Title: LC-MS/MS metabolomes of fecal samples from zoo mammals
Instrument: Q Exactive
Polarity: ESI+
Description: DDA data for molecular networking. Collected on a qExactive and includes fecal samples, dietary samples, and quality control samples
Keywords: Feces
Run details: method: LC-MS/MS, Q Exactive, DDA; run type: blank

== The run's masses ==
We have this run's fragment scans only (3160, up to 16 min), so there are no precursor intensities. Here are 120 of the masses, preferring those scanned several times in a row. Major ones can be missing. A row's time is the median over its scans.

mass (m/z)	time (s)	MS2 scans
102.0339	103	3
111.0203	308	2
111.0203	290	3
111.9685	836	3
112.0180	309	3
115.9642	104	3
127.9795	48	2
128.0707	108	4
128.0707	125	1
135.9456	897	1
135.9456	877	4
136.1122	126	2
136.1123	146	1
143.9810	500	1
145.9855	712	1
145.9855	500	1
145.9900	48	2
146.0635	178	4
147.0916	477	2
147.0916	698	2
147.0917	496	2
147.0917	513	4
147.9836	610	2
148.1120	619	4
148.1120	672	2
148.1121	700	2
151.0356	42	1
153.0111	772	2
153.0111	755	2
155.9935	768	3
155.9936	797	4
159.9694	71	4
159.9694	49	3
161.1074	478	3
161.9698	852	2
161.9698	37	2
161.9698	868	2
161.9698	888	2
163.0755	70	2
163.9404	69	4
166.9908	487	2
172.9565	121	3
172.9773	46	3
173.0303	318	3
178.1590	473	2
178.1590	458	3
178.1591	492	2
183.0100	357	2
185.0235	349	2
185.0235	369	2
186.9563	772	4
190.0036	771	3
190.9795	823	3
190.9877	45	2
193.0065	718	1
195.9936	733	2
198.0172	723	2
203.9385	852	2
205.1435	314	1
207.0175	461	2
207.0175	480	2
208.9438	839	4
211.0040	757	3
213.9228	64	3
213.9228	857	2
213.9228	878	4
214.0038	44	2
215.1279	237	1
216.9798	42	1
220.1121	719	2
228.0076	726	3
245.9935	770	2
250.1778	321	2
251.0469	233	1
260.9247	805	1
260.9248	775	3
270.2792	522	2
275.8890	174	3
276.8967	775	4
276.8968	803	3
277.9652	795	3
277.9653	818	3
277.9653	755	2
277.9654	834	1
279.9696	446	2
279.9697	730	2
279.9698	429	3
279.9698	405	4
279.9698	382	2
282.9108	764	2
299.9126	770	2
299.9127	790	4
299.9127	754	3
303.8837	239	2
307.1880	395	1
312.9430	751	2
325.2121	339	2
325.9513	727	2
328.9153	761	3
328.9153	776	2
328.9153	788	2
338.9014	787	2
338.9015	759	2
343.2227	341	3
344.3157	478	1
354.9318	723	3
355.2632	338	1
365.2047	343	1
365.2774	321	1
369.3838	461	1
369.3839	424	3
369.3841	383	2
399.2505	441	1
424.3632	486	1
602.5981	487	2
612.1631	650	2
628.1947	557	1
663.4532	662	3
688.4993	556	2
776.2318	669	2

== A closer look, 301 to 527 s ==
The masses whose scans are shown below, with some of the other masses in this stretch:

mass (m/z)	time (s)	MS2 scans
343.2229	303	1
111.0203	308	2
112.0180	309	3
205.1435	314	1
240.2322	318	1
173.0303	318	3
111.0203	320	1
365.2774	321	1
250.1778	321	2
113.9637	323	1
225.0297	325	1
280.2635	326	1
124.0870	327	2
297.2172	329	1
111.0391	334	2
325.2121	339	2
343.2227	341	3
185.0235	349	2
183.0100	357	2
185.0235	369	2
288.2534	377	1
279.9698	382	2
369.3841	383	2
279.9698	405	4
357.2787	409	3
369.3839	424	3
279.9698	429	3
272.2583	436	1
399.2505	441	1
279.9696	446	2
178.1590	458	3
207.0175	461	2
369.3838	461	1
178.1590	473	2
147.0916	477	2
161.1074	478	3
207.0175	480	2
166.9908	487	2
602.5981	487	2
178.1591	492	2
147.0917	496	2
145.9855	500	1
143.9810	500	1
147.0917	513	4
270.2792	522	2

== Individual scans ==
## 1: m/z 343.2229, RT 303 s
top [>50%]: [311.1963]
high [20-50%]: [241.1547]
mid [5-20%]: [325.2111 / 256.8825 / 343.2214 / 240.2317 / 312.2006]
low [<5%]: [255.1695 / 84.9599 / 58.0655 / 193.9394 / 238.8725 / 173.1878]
Tentative composition C17H31N2O5+. Confidence 0.79.
Peak assignments: 343.2214: C17H31N2O5+ (precursor); 325.2111: C17H29N2O4+ (loss of H2O); 311.1963: C16H27N2O4+ (loss of CH4O); 241.1547: C12H21N2O3+; 240.2317: C15H30NO+

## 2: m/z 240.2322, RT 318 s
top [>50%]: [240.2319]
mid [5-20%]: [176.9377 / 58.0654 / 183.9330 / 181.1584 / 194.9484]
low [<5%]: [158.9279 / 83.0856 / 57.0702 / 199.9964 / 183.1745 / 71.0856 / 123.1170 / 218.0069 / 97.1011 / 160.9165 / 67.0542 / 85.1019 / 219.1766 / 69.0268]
Composition C15H30NO+; not identified further.

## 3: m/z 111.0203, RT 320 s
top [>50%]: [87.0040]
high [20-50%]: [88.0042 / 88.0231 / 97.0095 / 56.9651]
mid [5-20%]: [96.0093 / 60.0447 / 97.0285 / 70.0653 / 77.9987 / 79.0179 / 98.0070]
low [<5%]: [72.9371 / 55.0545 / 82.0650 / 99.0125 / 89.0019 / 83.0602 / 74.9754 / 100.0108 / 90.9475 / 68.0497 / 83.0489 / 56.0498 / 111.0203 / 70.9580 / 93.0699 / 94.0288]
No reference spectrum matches. No confident formula.

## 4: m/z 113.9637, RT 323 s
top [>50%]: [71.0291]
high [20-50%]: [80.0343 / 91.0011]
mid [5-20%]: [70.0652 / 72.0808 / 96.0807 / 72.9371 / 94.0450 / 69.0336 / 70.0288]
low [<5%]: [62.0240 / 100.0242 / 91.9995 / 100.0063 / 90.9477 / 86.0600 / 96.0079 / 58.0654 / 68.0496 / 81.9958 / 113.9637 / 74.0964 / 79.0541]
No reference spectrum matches. No confident formula.

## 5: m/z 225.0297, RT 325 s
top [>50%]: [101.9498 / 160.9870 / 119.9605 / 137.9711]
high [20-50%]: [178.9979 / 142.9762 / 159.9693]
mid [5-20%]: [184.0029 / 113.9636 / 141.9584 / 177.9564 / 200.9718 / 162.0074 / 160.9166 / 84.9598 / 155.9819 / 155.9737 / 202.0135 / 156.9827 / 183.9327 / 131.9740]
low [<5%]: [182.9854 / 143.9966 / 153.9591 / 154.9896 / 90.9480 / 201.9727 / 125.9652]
Likely inorganic or metal-containing ion. Confidence 0.80.

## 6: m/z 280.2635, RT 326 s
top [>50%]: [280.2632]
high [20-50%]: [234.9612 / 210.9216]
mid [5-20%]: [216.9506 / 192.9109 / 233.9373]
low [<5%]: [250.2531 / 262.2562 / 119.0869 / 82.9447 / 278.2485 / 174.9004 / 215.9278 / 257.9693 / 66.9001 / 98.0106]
Tentative composition C18H34NO+.

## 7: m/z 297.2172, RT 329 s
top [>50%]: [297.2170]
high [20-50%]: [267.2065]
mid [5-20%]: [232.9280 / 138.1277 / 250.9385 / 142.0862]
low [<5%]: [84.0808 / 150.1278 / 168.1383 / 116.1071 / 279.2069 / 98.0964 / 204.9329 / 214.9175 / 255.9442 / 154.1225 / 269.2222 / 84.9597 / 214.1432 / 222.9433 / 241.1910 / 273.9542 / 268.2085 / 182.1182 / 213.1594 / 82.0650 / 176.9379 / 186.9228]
Tentative composition C16H29N2O3+. Confidence 0.78.
Peak assignments: 297.2170: C16H29N2O3+ (precursor); 279.2069: C16H27N2O2+ (loss of H2O); 269.2222: C15H29N2O2+ (loss of CO); 267.2065: C15H27N2O2+ (loss of CH2O); 241.1910: C13H25N2O2+ (loss of C3H4O); 214.1432: C11H20NO3+ (loss of C5H9N); 213.1594: C11H21N2O2+ (loss of C5H8O); 182.1182: C10H16NO2+; 168.1383: C10H18NO+; 154.1225: C9H16NO+; 150.1278: C10H16N+; 142.0862: C7H12NO2+; 138.1277: C9H16N+; 116.1071: C6H14NO+; 98.0964: C6H12N+; 84.0808: C5H10N+; 82.0650: C5H8N+

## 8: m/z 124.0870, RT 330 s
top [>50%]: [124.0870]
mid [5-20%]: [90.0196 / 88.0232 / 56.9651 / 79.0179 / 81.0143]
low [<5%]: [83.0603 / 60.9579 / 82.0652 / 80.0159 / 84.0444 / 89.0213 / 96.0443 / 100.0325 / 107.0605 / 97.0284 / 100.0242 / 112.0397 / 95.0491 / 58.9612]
Tentative composition C6H10N3+.

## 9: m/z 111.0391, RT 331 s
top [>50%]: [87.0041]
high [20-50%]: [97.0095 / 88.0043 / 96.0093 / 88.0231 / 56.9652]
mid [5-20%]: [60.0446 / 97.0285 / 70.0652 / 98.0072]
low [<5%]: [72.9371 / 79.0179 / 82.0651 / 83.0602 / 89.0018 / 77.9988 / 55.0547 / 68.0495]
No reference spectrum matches. No confident formula.

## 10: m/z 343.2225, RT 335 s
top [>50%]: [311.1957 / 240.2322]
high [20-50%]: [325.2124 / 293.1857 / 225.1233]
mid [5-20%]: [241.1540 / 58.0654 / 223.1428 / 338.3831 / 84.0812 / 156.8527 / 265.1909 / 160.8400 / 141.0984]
Ion C17H31N2O5+, likely [M+H]+ of C17H30N2O5; structure open. Confidence 0.90.
Peak assignments: 325.2124: C17H29N2O4+ (loss of H2O); 311.1957: C16H27N2O4+ (loss of CH4O); 293.1857: C16H25N2O3+; 265.1909: C15H25N2O2+ (loss of C2H6O3); 241.1540: C12H21N2O3+; 240.2322: C15H30NO+; 225.1233: C11H17N2O3+; 84.0812: C5H10N+; 58.0654: C3H8N+

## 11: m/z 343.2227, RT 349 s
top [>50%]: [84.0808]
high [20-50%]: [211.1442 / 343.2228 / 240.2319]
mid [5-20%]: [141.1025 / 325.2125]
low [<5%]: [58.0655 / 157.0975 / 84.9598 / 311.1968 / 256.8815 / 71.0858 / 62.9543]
Ion C17H31N2O5+, likely [M+H]+ of C17H30N2O5; structure open. Confidence 0.82.
Peak assignments: 343.2228: C17H31N2O5+ (precursor); 325.2125: C17H29N2O4+ (loss of H2O); 240.2319: C15H30NO+; 211.1442: C11H19N2O2+; 157.0975: C7H13N2O2+; 141.1025: C7H13N2O+; 84.0808: C5H10N+; 58.0655: C3H8N+

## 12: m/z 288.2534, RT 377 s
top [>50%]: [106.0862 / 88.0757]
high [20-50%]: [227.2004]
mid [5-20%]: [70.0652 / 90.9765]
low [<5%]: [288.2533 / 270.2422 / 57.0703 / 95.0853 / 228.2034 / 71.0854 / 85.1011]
[M+H]+ of Lauryl diethanolamide (C16H33NO3); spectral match. CCCCCCCCCCCC(=O)N(CCO)CCO Chain isomers are possible. (Lipids and lipid-like molecules / Fatty Acyls).
Peak assignments: 288.2533: C16H34NO3+ (precursor); 270.2422: C16H32NO2+ (loss of H2O); 227.2004: C14H27O2+ (loss of C2H7NO); 106.0862: C4H12NO2+; 95.0853: C7H11+; 88.0757: C4H10NO+; 85.1011: C6H13+; 71.0854: C5H11+; 70.0652: C4H8N+

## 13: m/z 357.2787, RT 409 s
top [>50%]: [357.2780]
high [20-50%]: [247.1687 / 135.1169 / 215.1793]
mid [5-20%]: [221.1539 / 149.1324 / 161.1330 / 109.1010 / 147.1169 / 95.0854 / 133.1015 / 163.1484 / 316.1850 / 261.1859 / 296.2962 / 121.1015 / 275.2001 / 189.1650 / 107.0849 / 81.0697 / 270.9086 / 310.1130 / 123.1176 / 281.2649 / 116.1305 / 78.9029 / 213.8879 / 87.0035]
Composition C24H37O2+; not identified further. Confidence 1.00. Class: Steroids and steroid derivatives.
Peak assignments: 357.2780: C24H37O2+ (precursor); 275.2001: C18H27O2+ (loss of C6H10); 261.1859: C17H25O2+ (loss of C7H12); 247.1687: C16H23O2+; 221.1539: C14H21O2+; 215.1793: C16H23+; 163.1484: C12H19+; 161.1330: C12H17+; 149.1324: C11H17+; 147.1169: C11H15+; 135.1169: C10H15+; 133.1015: C10H13+; 123.1176: C9H15+; 121.1015: C9H13+; 109.1010: C8H13+; 107.0849: C8H11+; 95.0854: C7H11+; 81.0697: C6H9+

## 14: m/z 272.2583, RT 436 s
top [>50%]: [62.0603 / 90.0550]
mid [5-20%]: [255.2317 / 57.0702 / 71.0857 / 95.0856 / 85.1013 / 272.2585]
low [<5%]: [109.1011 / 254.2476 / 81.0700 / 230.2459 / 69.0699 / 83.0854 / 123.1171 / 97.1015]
Lipid: NAE 14:0 (C16H33NO2, [M+H]+).
Peak assignments: 272.2585: C16H34NO2+ (precursor); 255.2317: C16H31O2+ (loss of NH3); 109.1011: C8H13+; 95.0856: C7H11+; 90.0550: C3H8NO2+; 85.1013: C6H13+; 71.0857: C5H11+; 62.0603: C2H8NO+; 57.0702: C4H9+

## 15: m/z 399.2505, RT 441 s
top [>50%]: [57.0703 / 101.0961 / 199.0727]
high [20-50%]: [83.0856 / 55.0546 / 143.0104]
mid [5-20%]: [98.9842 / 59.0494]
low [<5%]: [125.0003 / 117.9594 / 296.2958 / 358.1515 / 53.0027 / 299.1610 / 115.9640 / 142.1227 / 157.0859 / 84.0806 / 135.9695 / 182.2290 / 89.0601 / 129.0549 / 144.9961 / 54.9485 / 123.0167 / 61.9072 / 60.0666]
[M+H]+ of Tri(butoxyethyl)phosphate (C18H39O7P); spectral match. C(CCC)OCCOP(=O)(OCCOCCCC)OCCOCCCC Stereochemistry is not determined. Belongs to Organic acids and derivatives / Organic phosphoric acids and derivatives.
Peak assignments: 299.1610: C12H28O6P+; 199.0727: C6H16O5P+; 143.0104: C2H8O5P+; 125.0003: C2H6O4P+; 101.0961: C6H13O+; 98.9842: H4O4P+; 89.0601: C4H9O2+; 83.0856: C6H11+; 59.0494: C3H7O+; 57.0703: C4H9+; 55.0546: C4H7+; 53.0027: C3HO+

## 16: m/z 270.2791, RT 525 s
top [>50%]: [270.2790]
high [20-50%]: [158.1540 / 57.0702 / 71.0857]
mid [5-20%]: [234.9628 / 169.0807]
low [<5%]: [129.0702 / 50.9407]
Ion C17H36NO+, likely [M+H]+ of C17H35NO; structure open. Confidence 0.96.
Ranked candidates for C17H35NO [M+H]+: N,N-bis(2-ethylhexyl)formamide, CCCCC(CC)CN(C=O)CC(CC)CCCC 28%; N,N-dioctylformamide, CCCCCCCCN(C=O)CCCCCCCC 6%; N-octylnonanamide, CCCCCCCCNC(=O)CCCCCCCC 4%; not listed 62%
Peak assignments: 270.2790: C17H36NO+ (precursor); 158.1540: C9H20NO+; 71.0857: C5H11+; 57.0702: C4H9+

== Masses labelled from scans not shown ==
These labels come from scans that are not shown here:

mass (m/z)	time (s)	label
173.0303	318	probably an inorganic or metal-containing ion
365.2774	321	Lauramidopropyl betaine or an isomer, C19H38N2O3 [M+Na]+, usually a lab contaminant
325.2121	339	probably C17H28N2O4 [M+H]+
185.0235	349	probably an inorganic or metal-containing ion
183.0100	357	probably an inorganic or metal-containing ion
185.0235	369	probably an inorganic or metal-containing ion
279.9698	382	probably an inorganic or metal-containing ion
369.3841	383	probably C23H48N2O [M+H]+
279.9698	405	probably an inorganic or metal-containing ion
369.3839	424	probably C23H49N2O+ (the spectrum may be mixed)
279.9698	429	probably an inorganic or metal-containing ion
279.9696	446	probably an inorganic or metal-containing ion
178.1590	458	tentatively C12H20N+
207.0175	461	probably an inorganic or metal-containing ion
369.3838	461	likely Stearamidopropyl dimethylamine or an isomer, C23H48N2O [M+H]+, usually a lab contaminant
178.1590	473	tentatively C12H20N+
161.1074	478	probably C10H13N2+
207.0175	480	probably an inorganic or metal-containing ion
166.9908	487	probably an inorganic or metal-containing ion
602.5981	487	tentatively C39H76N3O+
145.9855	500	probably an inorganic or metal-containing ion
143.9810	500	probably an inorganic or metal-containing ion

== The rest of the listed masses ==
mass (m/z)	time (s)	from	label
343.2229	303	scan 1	tentatively C17H31N2O5+
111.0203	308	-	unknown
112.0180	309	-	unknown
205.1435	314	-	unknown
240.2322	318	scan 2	probably C15H30NO+
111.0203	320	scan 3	unknown
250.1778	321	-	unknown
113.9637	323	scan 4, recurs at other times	unknown (perhaps background, or a peak's tail)
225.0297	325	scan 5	probably an inorganic or metal-containing ion
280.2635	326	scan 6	tentatively C18H34NO+
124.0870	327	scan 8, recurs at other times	tentatively C6H10N3+ (perhaps background, or a peak's tail)
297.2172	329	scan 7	tentatively C16H29N2O3+
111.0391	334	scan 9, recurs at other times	unknown (perhaps background, or a peak's tail)
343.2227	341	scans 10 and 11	probably C17H30N2O5 [M+H]+
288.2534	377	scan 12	putatively Lauryl diethanolamide or an isomer, C16H33NO3 [M+H]+, usually a lab contaminant
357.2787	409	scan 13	C24H37O2+
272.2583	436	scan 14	NAE 14:0, C16H33NO2 [M+H]+
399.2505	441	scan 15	putatively Tri(butoxyethyl)phosphate, C18H39O7P [M+H]+, usually a lab contaminant
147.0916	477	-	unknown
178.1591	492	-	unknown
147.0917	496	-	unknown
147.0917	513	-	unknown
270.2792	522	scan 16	probably C17H35NO [M+H]+